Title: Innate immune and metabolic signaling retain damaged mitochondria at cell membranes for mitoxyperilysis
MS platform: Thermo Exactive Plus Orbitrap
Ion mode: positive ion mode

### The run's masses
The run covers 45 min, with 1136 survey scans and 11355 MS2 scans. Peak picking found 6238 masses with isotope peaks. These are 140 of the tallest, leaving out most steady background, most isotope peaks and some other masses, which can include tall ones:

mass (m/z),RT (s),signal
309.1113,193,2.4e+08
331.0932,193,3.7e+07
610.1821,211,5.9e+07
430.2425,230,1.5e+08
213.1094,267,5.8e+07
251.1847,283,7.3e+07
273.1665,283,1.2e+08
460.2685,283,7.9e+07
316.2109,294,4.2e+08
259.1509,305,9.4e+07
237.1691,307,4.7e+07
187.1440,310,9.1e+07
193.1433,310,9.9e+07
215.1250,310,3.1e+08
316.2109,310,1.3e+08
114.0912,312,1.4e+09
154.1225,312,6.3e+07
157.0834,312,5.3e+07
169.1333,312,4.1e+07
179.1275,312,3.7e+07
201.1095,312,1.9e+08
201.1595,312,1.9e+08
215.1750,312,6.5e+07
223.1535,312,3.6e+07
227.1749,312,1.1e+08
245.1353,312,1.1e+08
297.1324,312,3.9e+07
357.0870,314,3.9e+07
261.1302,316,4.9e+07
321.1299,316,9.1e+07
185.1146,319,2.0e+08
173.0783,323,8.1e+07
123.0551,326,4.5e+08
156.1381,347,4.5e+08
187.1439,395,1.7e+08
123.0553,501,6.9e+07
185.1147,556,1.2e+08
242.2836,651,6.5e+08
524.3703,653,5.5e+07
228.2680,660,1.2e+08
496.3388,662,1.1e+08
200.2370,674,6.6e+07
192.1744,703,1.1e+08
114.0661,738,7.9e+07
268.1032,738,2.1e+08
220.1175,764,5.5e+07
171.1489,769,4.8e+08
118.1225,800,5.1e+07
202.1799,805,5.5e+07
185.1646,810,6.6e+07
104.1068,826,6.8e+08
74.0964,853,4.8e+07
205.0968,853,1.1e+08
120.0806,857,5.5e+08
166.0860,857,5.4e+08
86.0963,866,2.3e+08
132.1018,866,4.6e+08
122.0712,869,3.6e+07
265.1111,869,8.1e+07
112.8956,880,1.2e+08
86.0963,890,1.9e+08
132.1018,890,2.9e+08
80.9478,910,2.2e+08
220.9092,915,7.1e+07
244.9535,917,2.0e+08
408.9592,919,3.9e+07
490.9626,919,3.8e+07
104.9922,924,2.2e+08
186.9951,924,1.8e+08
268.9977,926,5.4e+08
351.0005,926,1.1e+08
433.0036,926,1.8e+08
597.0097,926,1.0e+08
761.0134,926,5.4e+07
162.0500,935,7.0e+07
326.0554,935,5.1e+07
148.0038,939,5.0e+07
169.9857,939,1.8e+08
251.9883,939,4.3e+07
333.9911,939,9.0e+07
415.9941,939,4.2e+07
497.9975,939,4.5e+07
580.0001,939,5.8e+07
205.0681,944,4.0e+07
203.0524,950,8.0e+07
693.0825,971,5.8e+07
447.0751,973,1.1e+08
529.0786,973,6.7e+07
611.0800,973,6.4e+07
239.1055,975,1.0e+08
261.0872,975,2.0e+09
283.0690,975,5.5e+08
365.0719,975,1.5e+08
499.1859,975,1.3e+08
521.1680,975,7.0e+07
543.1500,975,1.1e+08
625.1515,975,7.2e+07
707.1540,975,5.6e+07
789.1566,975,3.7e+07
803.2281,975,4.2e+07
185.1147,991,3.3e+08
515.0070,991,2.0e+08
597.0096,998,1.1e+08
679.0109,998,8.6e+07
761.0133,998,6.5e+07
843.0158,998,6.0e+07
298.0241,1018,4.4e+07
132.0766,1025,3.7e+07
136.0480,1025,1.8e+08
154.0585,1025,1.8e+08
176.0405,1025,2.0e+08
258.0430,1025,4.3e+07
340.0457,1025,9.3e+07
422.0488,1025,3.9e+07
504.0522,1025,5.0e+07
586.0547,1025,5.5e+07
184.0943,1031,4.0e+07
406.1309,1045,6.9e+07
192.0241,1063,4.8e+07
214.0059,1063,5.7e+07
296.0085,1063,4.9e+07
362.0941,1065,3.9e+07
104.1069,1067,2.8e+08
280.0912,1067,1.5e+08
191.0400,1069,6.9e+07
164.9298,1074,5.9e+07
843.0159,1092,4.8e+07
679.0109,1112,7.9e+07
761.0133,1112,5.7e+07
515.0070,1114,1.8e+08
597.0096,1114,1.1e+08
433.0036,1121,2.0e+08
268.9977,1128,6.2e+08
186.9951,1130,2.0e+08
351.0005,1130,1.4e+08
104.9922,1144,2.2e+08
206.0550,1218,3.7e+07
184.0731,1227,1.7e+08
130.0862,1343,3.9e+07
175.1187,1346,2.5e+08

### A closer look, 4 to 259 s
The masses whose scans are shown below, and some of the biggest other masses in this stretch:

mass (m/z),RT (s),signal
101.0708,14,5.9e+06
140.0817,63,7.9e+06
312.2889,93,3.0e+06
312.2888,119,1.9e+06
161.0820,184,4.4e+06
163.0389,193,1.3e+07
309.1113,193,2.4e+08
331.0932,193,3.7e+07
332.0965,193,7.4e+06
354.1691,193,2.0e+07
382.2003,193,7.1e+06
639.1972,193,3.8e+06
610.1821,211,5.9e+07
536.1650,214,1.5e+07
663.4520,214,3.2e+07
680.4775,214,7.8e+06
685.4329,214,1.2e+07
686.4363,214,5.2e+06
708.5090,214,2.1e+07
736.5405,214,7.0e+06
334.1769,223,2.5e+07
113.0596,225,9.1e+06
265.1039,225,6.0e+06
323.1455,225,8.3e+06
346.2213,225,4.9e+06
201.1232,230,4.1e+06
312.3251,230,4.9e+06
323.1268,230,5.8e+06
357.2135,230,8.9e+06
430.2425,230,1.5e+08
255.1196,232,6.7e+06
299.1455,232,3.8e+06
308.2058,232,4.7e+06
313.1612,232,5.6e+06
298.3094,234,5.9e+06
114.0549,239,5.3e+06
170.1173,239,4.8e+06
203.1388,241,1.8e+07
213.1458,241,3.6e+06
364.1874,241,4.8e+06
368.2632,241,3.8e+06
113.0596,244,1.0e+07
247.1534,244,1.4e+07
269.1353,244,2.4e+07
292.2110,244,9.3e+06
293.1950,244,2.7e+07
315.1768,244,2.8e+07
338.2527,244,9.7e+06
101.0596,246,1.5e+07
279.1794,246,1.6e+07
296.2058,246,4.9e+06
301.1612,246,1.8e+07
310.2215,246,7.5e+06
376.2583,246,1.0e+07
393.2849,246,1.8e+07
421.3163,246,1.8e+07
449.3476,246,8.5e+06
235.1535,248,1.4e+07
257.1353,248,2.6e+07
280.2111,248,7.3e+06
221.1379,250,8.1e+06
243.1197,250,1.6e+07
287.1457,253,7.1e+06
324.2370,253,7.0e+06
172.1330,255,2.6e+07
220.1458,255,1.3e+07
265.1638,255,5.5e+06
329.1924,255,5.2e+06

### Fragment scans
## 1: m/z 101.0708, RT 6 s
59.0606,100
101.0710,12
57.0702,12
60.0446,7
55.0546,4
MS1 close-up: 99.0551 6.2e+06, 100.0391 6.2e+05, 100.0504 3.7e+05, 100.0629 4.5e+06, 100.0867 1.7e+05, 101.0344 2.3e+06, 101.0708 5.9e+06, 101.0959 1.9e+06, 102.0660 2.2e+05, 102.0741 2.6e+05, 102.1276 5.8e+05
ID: Likely formula C4H8N2O ([M+H]+, ion C4H9N2O+). Likely class: Carboxylic acids and derivatives.
Fragment ions:
- 59.0606 = C2H7N2+
- 60.0446 = C2H6NO+
- 101.0710 = C4H9N2O+ (precursor)
Possible structures for C4H8N2O [M+H]+ (probability):
- 14% N-(1-aminoethylidene)acetamide, CC(=O)N=C(C)N
- 5% N-(methyliminomethyl)acetamide, CN=CNC(C)=O
- 81% other

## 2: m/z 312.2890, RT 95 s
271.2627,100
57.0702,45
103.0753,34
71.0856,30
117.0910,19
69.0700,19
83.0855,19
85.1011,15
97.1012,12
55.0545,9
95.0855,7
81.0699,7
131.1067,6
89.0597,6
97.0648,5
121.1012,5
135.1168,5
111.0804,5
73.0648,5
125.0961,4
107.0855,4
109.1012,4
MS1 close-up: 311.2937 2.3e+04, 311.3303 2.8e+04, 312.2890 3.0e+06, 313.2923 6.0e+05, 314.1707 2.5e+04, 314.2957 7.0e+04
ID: Ion formula probably C19H38NO2+.
Fragment ions:
- 55.0545 = C4H7+
- 57.0702 = C4H9+
- 69.0700 = C5H9+
- 71.0856 = C5H11+
- 73.0648 = C4H9O+
- 81.0699 = C6H9+
- 83.0855 = C6H11+
- 85.1011 = C6H13+
- 95.0855 = C7H11+
- 97.0648 = C6H9O+
- 97.1012 = C7H13+
- 103.0753 = C5H11O2+
- 107.0855 = C8H11+
- 111.0804 = C7H11O+
- 117.0910 = C6H13O2+
- 121.1012 = C9H13+
- 125.0961 = C8H13O+
- 131.1067 = C7H15O2+
- 135.1168 = C10H15+
- 271.2627 = C17H35O2+

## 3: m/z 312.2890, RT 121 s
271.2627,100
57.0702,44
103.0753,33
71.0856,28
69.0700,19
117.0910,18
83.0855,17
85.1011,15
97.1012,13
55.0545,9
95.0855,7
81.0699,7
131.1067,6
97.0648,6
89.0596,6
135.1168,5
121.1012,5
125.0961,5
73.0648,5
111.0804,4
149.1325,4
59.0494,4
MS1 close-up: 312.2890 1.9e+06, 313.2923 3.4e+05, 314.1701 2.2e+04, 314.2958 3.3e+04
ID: Ion formula probably C19H38NO2+.
Fragment ions:
- 55.0545 = C4H7+
- 57.0702 = C4H9+
- 69.0700 = C5H9+
- 71.0856 = C5H11+
- 73.0648 = C4H9O+
- 81.0699 = C6H9+
- 83.0855 = C6H11+
- 85.1011 = C6H13+
- 95.0855 = C7H11+
- 97.0648 = C6H9O+
- 97.1012 = C7H13+
- 103.0753 = C5H11O2+
- 111.0804 = C7H11O+
- 117.0910 = C6H13O2+
- 121.1012 = C9H13+
- 125.0961 = C8H13O+
- 131.1067 = C7H15O2+
- 135.1168 = C10H15+
- 271.2627 = C17H35O2+

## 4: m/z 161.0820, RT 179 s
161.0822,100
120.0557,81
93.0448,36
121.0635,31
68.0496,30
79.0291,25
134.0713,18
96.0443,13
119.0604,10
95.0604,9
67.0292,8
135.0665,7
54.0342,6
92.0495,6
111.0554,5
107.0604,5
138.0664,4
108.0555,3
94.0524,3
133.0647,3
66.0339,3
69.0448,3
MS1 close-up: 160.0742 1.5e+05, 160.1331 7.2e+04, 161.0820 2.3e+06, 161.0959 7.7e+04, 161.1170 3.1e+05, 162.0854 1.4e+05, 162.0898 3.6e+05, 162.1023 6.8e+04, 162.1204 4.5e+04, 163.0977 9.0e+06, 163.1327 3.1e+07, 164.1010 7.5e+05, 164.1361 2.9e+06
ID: The ion is C8H9N4+.
Fragment ions:
- 54.0342 = C3H4N+
- 67.0292 = C3H3N2+
- 68.0496 = C4H6N+
- 79.0291 = C4H3N2+
- 92.0495 = C6H6N+
- 93.0448 = C5H5N2+
- 95.0604 = C5H7N2+
- 107.0604 = C6H7N2+
- 108.0555 = C5H6N3+
- 119.0604 = C7H7N2+
- 120.0557 = C6H6N3+
- 121.0635 = C6H7N3+•
- 134.0713 = C7H8N3+
- 135.0665 = C6H7N4+
- 161.0822 = C8H9N4+ (precursor)

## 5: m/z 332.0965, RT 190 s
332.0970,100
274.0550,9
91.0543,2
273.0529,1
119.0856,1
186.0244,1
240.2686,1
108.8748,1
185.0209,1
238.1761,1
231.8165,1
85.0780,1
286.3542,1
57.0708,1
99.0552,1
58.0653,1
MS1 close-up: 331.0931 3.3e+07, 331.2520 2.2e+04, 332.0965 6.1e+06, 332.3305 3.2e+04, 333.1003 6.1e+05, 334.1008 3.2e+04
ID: The ion is C19H16NaO4+. What was isolated is the M+1 isotope of that ion.

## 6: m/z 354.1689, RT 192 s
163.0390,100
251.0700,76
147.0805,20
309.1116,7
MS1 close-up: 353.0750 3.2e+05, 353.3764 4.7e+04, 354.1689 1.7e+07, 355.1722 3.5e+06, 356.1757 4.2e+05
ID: Ion formula probably C21H24NO4+.
Fragment ions:
- 147.0805 = C10H11O+
- 163.0390 = C9H7O3+
- 251.0700 = C16H11O3+
- 309.1116 = C19H17O4+

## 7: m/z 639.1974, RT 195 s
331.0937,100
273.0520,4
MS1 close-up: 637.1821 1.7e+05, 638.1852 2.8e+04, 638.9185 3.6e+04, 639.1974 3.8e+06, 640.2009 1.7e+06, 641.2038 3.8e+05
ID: Likely formula C19H16O4 ([2M+Na]+, ion C38H32NaO8+). Likely class: Coumarins and derivatives. This ion alone may not settle the call.
Fragment ions:
- 331.0937 = C19H16NaO4+

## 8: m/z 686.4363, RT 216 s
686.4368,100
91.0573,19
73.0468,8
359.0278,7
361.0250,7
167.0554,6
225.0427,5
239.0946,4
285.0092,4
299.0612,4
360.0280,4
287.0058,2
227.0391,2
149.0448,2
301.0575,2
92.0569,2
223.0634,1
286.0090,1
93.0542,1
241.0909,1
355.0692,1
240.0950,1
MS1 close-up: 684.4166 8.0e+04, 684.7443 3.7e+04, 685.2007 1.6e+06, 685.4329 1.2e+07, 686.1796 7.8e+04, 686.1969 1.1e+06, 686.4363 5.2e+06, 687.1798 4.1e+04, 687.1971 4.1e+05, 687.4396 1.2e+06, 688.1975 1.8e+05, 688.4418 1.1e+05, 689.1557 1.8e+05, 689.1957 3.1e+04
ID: Low-mass fragments fit 149.0448 C5H9O5+, 93.0542 C3H9O3+. No formula scored well. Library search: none.

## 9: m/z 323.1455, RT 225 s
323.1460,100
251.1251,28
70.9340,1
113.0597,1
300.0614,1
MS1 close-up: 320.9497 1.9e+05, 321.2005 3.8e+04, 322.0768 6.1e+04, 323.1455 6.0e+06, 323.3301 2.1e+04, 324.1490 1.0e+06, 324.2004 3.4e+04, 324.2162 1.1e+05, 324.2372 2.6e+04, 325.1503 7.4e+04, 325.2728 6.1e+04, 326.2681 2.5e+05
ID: Ion formula probably C15H24NaO6+.
Fragment ions:
- 113.0597 = C6H9O2+
- 251.1251 = C12H20NaO4+
- 323.1460 = C15H24NaO6+ (precursor)

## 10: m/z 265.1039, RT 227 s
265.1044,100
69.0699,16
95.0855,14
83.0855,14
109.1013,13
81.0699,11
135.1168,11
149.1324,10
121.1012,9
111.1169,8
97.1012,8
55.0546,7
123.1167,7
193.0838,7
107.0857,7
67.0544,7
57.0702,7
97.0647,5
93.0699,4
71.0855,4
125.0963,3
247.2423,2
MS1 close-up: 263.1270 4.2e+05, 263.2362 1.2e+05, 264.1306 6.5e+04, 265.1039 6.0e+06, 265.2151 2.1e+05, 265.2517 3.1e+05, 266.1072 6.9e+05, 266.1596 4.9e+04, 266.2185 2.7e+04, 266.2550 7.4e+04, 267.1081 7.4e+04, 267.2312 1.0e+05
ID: Low-mass fragments fit 135.1168 C10H15+, 125.0963 C8H13O+, 123.1167 C9H15+, 121.1012 C9H13+, 111.1169 C8H15+, 109.1013 C8H13+, 107.0857 C8H11+, 97.1012 C7H13+, 97.0647 C6H9O+, 95.0855 C7H11+, 93.0699 C7H9+, 83.0855 C6H11+, 81.0699 C6H9+, 71.0855 C5H11+, 69.0699 C5H9+, 67.0544 C5H7+, 57.0702 C4H9+, 55.0546 C4H7+. Candidate ion formulas, none certain: C12H18NaO5+, score 0.29. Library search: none.

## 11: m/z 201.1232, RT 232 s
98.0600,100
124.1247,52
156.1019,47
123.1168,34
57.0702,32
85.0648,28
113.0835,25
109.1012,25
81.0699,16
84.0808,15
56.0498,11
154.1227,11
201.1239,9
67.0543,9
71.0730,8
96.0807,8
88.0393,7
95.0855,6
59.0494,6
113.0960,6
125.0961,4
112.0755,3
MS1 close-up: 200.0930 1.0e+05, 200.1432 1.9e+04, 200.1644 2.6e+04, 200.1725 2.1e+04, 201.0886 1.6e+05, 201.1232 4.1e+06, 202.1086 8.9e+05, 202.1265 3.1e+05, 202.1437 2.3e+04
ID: Ion formula probably C9H17N2O3+.
Fragment ions:
- 56.0498 = C3H6N+
- 57.0702 = C4H9+
- 59.0494 = C3H7O+
- 67.0543 = C5H7+
- 81.0699 = C6H9+
- 84.0808 = C5H10N+
- 85.0648 = C5H9O+
- 88.0393 = C3H6NO2+
- 95.0855 = C7H11+
- 96.0807 = C6H10N+
- 98.0600 = C5H8NO+
- 109.1012 = C8H13+
- 113.0960 = C7H13O+
- 156.1019 = C8H14NO2+
- 201.1239 = C9H17N2O3+ (precursor)

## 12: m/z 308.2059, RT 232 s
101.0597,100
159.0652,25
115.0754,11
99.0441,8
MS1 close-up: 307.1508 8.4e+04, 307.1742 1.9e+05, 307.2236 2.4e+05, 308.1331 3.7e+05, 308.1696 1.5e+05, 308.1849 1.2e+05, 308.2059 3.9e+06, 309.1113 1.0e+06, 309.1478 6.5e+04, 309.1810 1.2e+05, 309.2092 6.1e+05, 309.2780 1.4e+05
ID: The ion is C14H30NO6+.
Fragment ions:
- 99.0441 = C5H7O2+
- 101.0597 = C5H9O2+
- 115.0754 = C6H11O2+
- 159.0652 = C7H11O4+

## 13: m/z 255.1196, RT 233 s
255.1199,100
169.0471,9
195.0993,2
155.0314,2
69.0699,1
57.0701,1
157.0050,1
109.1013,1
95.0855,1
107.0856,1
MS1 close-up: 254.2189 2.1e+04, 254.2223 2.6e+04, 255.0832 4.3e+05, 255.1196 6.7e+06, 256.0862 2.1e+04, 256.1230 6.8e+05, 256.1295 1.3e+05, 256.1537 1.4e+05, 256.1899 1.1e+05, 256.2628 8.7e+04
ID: Ion formula probably C11H20NaO5+.
Fragment ions:
- 57.0701 = C4H9+
- 69.0699 = C5H9+
- 95.0855 = C7H11+
- 107.0856 = C8H11+
- 109.1013 = C8H13+
- 155.0314 = C5H8NaO4+
- 169.0471 = C6H10NaO4+
- 195.0993 = C9H16NaO3+
- 255.1199 = C11H20NaO5+ (precursor)
Possible structures for C11H20O5 [M+Na]+ (probability):
- 11% neopentyl glycol adipate, CC(C)(CO)COC(=O)CCCCC(=O)O
- 89% other

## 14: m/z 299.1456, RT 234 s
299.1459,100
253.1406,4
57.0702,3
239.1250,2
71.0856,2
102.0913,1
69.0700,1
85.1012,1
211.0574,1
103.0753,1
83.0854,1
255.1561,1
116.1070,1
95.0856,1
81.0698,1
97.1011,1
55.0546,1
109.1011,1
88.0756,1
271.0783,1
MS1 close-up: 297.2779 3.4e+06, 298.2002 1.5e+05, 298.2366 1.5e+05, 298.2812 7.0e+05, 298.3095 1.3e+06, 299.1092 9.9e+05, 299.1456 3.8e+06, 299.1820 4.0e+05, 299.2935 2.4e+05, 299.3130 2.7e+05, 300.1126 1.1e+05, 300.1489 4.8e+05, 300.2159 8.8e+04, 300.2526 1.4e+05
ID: Likely formula C13H24O6 ([M+Na]+, ion C13H24NaO6+). This ion alone may not settle the call.
Fragment ions:
- 55.0546 = C4H7+
- 57.0702 = C4H9+
- 69.0700 = C5H9+
- 71.0856 = C5H11+
- 81.0698 = C6H9+
- 83.0854 = C6H11+
- 85.1012 = C6H13+
- 95.0856 = C7H11+
- 97.1011 = C7H13+
- 103.0753 = C5H11O2+
- 109.1011 = C8H13+
- 211.0574 = C8H12NaO5+
- 239.1250 = C11H20NaO4+
- 253.1406 = C12H22NaO4+
- 255.1561 = C12H24NaO4+
- 299.1459 = C13H24NaO6+ (precursor)

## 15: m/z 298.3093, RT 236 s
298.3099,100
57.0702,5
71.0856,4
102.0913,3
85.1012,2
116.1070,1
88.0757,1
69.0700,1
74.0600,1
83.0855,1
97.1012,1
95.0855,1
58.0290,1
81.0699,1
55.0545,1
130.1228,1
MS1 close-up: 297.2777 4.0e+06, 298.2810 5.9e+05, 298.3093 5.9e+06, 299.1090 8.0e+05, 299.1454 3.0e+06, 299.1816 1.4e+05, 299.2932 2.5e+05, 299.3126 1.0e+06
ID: Likely formula C19H39NO ([M+H]+, ion C19H40NO+). Likely class: Fatty Acyls.
Fragment ions:
- 55.0545 = C4H7+
- 57.0702 = C4H9+
- 58.0290 = C2H4NO+
- 69.0700 = C5H9+
- 71.0856 = C5H11+
- 74.0600 = C3H8NO+
- 81.0699 = C6H9+
- 83.0855 = C6H11+
- 85.1012 = C6H13+
- 88.0757 = C4H10NO+
- 95.0855 = C7H11+
- 97.1012 = C7H13+
- 102.0913 = C5H12NO+
- 116.1070 = C6H14NO+
- 130.1228 = C7H16NO+
- 298.3099 = C19H40NO+ (precursor)
Possible structures for C19H39NO [M+H]+ (probability):
- 49% N-methyloctadecanamide, CCCCCCCCCCCCCCCCCC(=O)NC
- 7% nonadecanamide, CCCCCCCCCCCCCCCCCCC(N)=O
- 44% other

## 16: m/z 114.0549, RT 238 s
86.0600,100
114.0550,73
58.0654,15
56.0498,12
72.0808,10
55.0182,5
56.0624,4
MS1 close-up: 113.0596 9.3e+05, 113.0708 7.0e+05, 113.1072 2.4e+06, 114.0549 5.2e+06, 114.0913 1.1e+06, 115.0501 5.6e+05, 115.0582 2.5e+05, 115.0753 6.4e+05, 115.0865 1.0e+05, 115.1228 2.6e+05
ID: The ion is C5H8NO2+.
Fragment ions:
- 55.0182 = C3H3O+
- 56.0498 = C3H6N+
- 58.0654 = C3H8N+
- 86.0600 = C4H8NO+
- 114.0550 = C5H8NO2+ (precursor)

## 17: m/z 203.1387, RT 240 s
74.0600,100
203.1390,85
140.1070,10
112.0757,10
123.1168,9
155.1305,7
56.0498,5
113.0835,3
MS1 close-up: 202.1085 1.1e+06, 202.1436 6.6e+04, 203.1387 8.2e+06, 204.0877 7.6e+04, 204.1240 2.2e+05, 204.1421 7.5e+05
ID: Ion formula probably C9H19N2O3+.
Fragment ions:
- 56.0498 = C3H6N+
- 74.0600 = C3H8NO+
- 112.0757 = C6H10NO+
- 140.1070 = C8H14NO+
- 203.1390 = C9H19N2O3+ (precursor)

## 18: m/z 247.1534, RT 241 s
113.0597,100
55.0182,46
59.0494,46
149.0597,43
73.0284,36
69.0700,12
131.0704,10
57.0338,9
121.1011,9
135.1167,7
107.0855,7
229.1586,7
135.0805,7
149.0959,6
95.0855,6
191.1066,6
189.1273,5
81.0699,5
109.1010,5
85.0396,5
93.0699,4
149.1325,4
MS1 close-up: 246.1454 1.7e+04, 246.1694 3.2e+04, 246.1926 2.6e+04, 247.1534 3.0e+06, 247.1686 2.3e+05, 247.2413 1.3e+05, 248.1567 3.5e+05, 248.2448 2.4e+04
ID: Likely formula C12H22O5 ([M+H]+, ion C12H23O5+).
Fragment ions:
- 55.0182 = C3H3O+
- 57.0338 = C3H5O+
- 59.0494 = C3H7O+
- 69.0700 = C5H9+
- 73.0284 = C3H5O2+
- 81.0699 = C6H9+
- 95.0855 = C7H11+
- 107.0855 = C8H11+
- 109.1010 = C8H13+
- 113.0597 = C6H9O2+
- 121.1011 = C9H13+
- 131.0704 = C6H11O3+
- 135.0805 = C9H11O+
- 135.1167 = C10H15+
- 149.0597 = C9H9O2+
- 149.0959 = C10H13O+

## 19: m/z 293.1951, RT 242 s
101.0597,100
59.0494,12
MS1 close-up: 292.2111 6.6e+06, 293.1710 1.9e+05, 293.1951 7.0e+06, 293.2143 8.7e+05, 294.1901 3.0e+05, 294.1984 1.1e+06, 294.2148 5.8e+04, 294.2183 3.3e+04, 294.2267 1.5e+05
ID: Likely formula C14H28O6 ([M+H]+, ion C14H29O6+).
Fragment ions:
- 59.0494 = C3H7O+
- 101.0597 = C5H9O2+

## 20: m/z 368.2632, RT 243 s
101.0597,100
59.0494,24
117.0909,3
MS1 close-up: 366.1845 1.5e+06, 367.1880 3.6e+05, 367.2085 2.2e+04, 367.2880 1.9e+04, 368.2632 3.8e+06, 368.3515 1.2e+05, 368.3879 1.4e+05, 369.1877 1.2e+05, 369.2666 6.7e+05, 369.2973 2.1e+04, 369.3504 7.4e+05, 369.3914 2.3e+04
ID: Likely formula C17H34O7 ([M+NH4]+, ion C17H38NO7+).
Fragment ions:
- 59.0494 = C3H7O+
- 101.0597 = C5H9O2+

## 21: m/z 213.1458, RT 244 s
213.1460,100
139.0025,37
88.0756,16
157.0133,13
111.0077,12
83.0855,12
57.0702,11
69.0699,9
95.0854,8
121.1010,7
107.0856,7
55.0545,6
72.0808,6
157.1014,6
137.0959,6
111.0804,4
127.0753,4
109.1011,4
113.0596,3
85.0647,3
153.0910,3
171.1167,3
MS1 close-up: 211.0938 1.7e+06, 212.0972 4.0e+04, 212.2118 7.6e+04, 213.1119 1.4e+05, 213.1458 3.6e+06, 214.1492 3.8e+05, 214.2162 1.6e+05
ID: Low-mass fragments fit 153.0910 C9H13O2+, 137.0959 C9H13O+, 57.0702 C4H9+. No formula scored well. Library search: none.

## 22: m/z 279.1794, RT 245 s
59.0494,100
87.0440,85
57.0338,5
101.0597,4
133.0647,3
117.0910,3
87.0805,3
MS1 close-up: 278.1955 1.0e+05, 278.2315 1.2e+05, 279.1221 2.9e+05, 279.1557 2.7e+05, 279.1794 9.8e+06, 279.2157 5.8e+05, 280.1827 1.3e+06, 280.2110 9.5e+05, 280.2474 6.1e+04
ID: Likely formula C13H26O6 ([M+H]+, ion C13H27O6+).
Fragment ions:
- 57.0338 = C3H5O+
- 59.0494 = C3H7O+
- 87.0440 = C4H7O2+
Possible structures for C13H26O6 [M+H]+ (probability):
- 11% CC(O)COC(C)COC(C)COC(C)COC=O (in silico)
- 3% CC(COC(C)COC(C)COC(C)CO)OC=O (in silico)
- 86% other

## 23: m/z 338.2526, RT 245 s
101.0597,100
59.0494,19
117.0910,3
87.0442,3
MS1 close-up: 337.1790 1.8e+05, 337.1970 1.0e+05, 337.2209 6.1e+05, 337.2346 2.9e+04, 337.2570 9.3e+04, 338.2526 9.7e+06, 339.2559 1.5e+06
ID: The ion is C16H36NO6+.
Fragment ions:
- 59.0494 = C3H7O+
- 101.0597 = C5H9O2+

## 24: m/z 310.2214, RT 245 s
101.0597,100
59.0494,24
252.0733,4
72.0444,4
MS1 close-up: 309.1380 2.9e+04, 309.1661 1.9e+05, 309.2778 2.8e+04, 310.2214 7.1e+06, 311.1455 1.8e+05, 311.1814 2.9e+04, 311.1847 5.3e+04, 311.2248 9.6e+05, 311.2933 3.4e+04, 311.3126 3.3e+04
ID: Elutes with scan 19, and the two masses fit one molecule, C14H28O6, as [M+H]+ there and [M+NH4]+ here. The ion is then C14H32NO6+.
Fragment ions:
- 59.0494 = C3H7O+
- 101.0597 = C5H9O2+

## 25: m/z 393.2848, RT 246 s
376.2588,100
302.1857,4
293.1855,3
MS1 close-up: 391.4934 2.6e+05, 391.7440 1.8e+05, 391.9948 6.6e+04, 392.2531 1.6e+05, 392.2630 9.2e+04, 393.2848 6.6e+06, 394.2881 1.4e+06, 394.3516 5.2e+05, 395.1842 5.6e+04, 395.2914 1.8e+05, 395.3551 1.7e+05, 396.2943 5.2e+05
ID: [M+NH4]+ of C21H33N3O3; best candidate, uncertain: CC(C)(C)C(=O)Nc1cc(NC(=O)C(C)(C)C)cc(NC(=O)C(C)(C)C)c1. Likely class: Benzene and substituted derivatives.
Fragment ions:
- 376.2588 = C21H34N3O3+
Possible structures for C21H33N3O3 [M+NH4]+ (probability):
- 65% CC(C)(C)C(=O)Nc1cc(NC(=O)C(C)(C)C)cc(NC(=O)C(C)(C)C)c1
- 5% N-[3,5-bis(2-methylbutanoylamino)phenyl]-2-methylbutanamide, CCC(C)C(=O)Nc1cc(NC(=O)C(C)CC)cc(NC(=O)C(C)CC)c1
- 30% other

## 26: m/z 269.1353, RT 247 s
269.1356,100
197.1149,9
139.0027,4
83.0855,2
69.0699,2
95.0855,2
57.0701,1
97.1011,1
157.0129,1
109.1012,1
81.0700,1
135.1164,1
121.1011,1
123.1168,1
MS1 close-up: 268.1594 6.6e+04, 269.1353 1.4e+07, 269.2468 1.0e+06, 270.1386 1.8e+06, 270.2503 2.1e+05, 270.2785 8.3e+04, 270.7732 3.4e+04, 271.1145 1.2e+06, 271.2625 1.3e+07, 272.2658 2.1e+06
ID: Comes out with scan 18, and together they fit one molecule, C12H22O5, as [M+H]+ there and [M+Na]+ here. The ion is then C12H22NaO5+.
Fragment ions:
- 57.0701 = C4H9+
- 69.0699 = C5H9+
- 81.0700 = C6H9+
- 83.0855 = C6H11+
- 95.0855 = C7H11+
- 97.1011 = C7H13+
- 109.1012 = C8H13+
- 121.1011 = C9H13+
- 123.1168 = C9H15+
- 135.1164 = C10H15+
- 197.1149 = C9H18NaO3+
- 269.1356 = C12H22NaO5+ (precursor)

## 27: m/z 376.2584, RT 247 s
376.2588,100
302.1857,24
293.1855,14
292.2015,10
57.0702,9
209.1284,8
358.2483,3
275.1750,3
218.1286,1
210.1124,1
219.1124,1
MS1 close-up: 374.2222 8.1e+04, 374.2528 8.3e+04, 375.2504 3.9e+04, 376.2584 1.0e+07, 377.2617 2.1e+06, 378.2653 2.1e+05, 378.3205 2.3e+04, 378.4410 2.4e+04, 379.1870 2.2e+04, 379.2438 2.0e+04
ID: Appears at about the same time as scan 25, and together they fit one molecule, C21H33N3O3, as [M+NH4]+ there and [M+H]+ here. So this ion is probably C21H34N3O3+.
Fragment ions:
- 57.0702 = C4H9+
- 209.1284 = C11H17N2O2+
- 210.1124 = C11H16NO3+
- 218.1286 = C12H16N3O+
- 275.1750 = C16H23N2O2+
- 292.2015 = C16H26N3O2+
- 293.1855 = C16H25N2O3+
- 302.1857 = C17H24N3O2+
- 358.2483 = C21H32N3O2+
- 376.2588 = C21H34N3O3+ (precursor)

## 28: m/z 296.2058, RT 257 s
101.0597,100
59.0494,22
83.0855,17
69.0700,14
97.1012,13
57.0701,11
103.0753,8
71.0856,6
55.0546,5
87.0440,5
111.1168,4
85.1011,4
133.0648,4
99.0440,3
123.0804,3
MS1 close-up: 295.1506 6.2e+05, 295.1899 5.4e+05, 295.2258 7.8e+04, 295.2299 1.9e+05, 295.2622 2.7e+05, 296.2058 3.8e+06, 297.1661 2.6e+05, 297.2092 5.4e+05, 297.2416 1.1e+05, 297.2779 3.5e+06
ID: This mass peaks at the same time as that of scan 22, and together they fit one molecule, C13H26O6, as [M+H]+ there and [M+NH4]+ here. The ion is then C13H30NO6+.
Fragment ions:
- 55.0546 = C4H7+
- 57.0701 = C4H9+
- 59.0494 = C3H7O+
- 69.0700 = C5H9+
- 71.0856 = C5H11+
- 83.0855 = C6H11+
- 87.0440 = C4H7O2+
- 97.1012 = C7H13+
- 101.0597 = C5H9O2+
- 103.0753 = C5H11O2+
- 111.1168 = C8H15+

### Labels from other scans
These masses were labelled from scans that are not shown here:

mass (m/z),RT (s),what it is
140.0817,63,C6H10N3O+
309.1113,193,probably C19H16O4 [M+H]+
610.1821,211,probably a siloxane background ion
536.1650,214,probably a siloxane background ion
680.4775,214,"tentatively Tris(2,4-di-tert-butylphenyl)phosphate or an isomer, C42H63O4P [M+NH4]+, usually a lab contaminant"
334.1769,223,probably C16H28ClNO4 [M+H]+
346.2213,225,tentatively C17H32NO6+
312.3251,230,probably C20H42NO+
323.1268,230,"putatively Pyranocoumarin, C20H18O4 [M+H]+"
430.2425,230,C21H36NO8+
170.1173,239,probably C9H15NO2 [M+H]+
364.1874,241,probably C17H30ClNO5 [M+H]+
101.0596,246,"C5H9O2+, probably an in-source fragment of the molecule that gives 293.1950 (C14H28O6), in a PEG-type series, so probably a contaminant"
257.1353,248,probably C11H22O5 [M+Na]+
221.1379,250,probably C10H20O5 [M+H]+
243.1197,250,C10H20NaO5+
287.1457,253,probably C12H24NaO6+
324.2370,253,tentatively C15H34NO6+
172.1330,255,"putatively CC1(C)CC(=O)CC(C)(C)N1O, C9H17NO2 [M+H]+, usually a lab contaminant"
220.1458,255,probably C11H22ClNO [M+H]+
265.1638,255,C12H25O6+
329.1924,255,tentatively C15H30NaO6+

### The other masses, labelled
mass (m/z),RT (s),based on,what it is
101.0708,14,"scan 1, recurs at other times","probably C4H8N2O [M+H]+ (perhaps background, or a peak's tail)"
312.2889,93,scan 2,tentatively C19H38NO2+
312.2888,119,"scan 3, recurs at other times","tentatively C19H38NO2+ (perhaps background, or a peak's tail)"
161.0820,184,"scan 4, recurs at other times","C8H9N4+ (perhaps background, or a peak's tail)"
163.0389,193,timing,probably an in-source fragment of the molecule that gives 354.1691 (tentatively C21H24NO4+)
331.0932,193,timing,probably [M+Na]+ of the molecule that gives 309.1113 (C19H16O4)
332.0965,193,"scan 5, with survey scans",probably an isotope peak of 331.0932
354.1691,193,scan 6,tentatively C21H24NO4+
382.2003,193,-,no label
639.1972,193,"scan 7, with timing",probably [2M+Na]+ of the molecule that gives 309.1113 (C19H16O4)
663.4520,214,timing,"probably [M+H]+ of the molecule that gives 680.4775 (tentatively Tris(2,4-di-tert-butylphenyl)phosphate or an isomer), usually a lab contaminant"
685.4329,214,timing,"probably [M+Na]+ of the molecule that gives 680.4775 (tentatively Tris(2,4-di-tert-butylphenyl)phosphate or an isomer), usually a lab contaminant"
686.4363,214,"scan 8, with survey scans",probably an isotope peak of 685.4329
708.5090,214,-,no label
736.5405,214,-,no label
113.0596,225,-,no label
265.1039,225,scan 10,no label
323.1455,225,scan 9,tentatively C15H24NaO6+
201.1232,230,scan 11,tentatively C9H17N2O3+
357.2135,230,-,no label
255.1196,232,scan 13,"tentatively C11H20NaO5+, in a PEG-type series, so probably a contaminant"
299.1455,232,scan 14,"probably C13H24O6 [M+Na]+, in a PEG-type series, so probably a contaminant"
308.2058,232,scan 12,C14H30NO6+
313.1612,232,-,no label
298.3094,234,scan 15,probably C19H39NO [M+H]+
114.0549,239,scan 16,C5H8NO2+
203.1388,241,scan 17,tentatively C9H19N2O3+
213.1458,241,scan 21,no label
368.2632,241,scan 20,probably C17H34O7 [M+NH4]+
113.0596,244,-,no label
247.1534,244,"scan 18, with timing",probably [M+H]+ of the molecule that gives 269.1353 (C12H22O5)
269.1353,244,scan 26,probably C12H22O5 [M+Na]+
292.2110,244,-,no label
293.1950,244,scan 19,"probably C14H28O6 [M+H]+, in a PEG-type series, so probably a contaminant"
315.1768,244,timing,"probably [M+Na]+ of the molecule that gives 293.1950 (C14H28O6), in a PEG-type series, so probably a contaminant"
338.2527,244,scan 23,C16H36NO6+
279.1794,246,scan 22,"probably C13H26O6 [M+H]+, in a PEG-type series, so probably a contaminant"
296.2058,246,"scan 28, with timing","probably [M+NH4]+ of the molecule that gives 279.1794 (C13H26O6), in a PEG-type series, so probably a contaminant"
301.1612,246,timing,"probably [M+Na]+ of the molecule that gives 279.1794 (C13H26O6), in a PEG-type series, so probably a contaminant"
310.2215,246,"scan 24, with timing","probably [M+NH4]+ of the molecule that gives 293.1950 (C14H28O6), in a PEG-type series, so probably a contaminant"
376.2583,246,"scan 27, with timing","probably [M+H]+ of the molecule that gives 393.2849 (C21H33N3O3), usually a lab contaminant"
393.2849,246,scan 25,"tentatively CC(C)(C)C(=O)Nc1cc(NC(=O)C(C)(C)C)cc(NC(=O)C(C)(C)C)c1, C21H33N3O3 [M+NH4]+, usually a lab contaminant"
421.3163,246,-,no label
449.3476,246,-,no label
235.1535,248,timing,probably [M+H]+ of the molecule that gives 257.1353 (C11H22O5)
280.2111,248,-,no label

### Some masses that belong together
- At 193 s, 3 masses probably come from one molecule, C19H16O4: 309.1113 [M+H]+, 331.0932 [M+Na]+ and 639.1972 [2M+Na]+.
- At 214 s, 3 masses probably come from one molecule, tentatively Tris(2,4-di-tert-butylphenyl)phosphate or an isomer (C42H63O4P), usually a lab contaminant: 680.4775 [M+NH4]+, 663.4520 [M+H]+ and 685.4329 [M+Na]+.
- At 244 s, 4 masses probably come from one molecule, C14H28O6, in a PEG-type series, so probably a contaminant: 293.1950 [M+H]+, 315.1768 [M+Na]+, 310.2215 [M+NH4]+ and 101.0596 fragment.
- At 244 s, 2 masses probably come from one molecule, C12H22O5: 269.1353 [M+Na]+ and 247.1534 [M+H]+.
- At 246 s, 2 masses probably come from one molecule, tentatively CC(C)(C)C(=O)Nc1cc(NC(=O)C(C)(C)C)cc(NC(=O)C(C)(C)C)c1 (C21H33N3O3), usually a lab contaminant: 393.2849 [M+NH4]+ and 376.2583 [M+H]+.
- At 246 s, 3 masses probably come from one molecule, C13H26O6, in a PEG-type series, so probably a contaminant: 279.1794 [M+H]+, 301.1612 [M+Na]+ and 296.2058 [M+NH4]+.
- At 248 s, 2 masses probably come from one molecule, C11H22O5: 257.1353 [M+Na]+ and 235.1535 [M+H]+.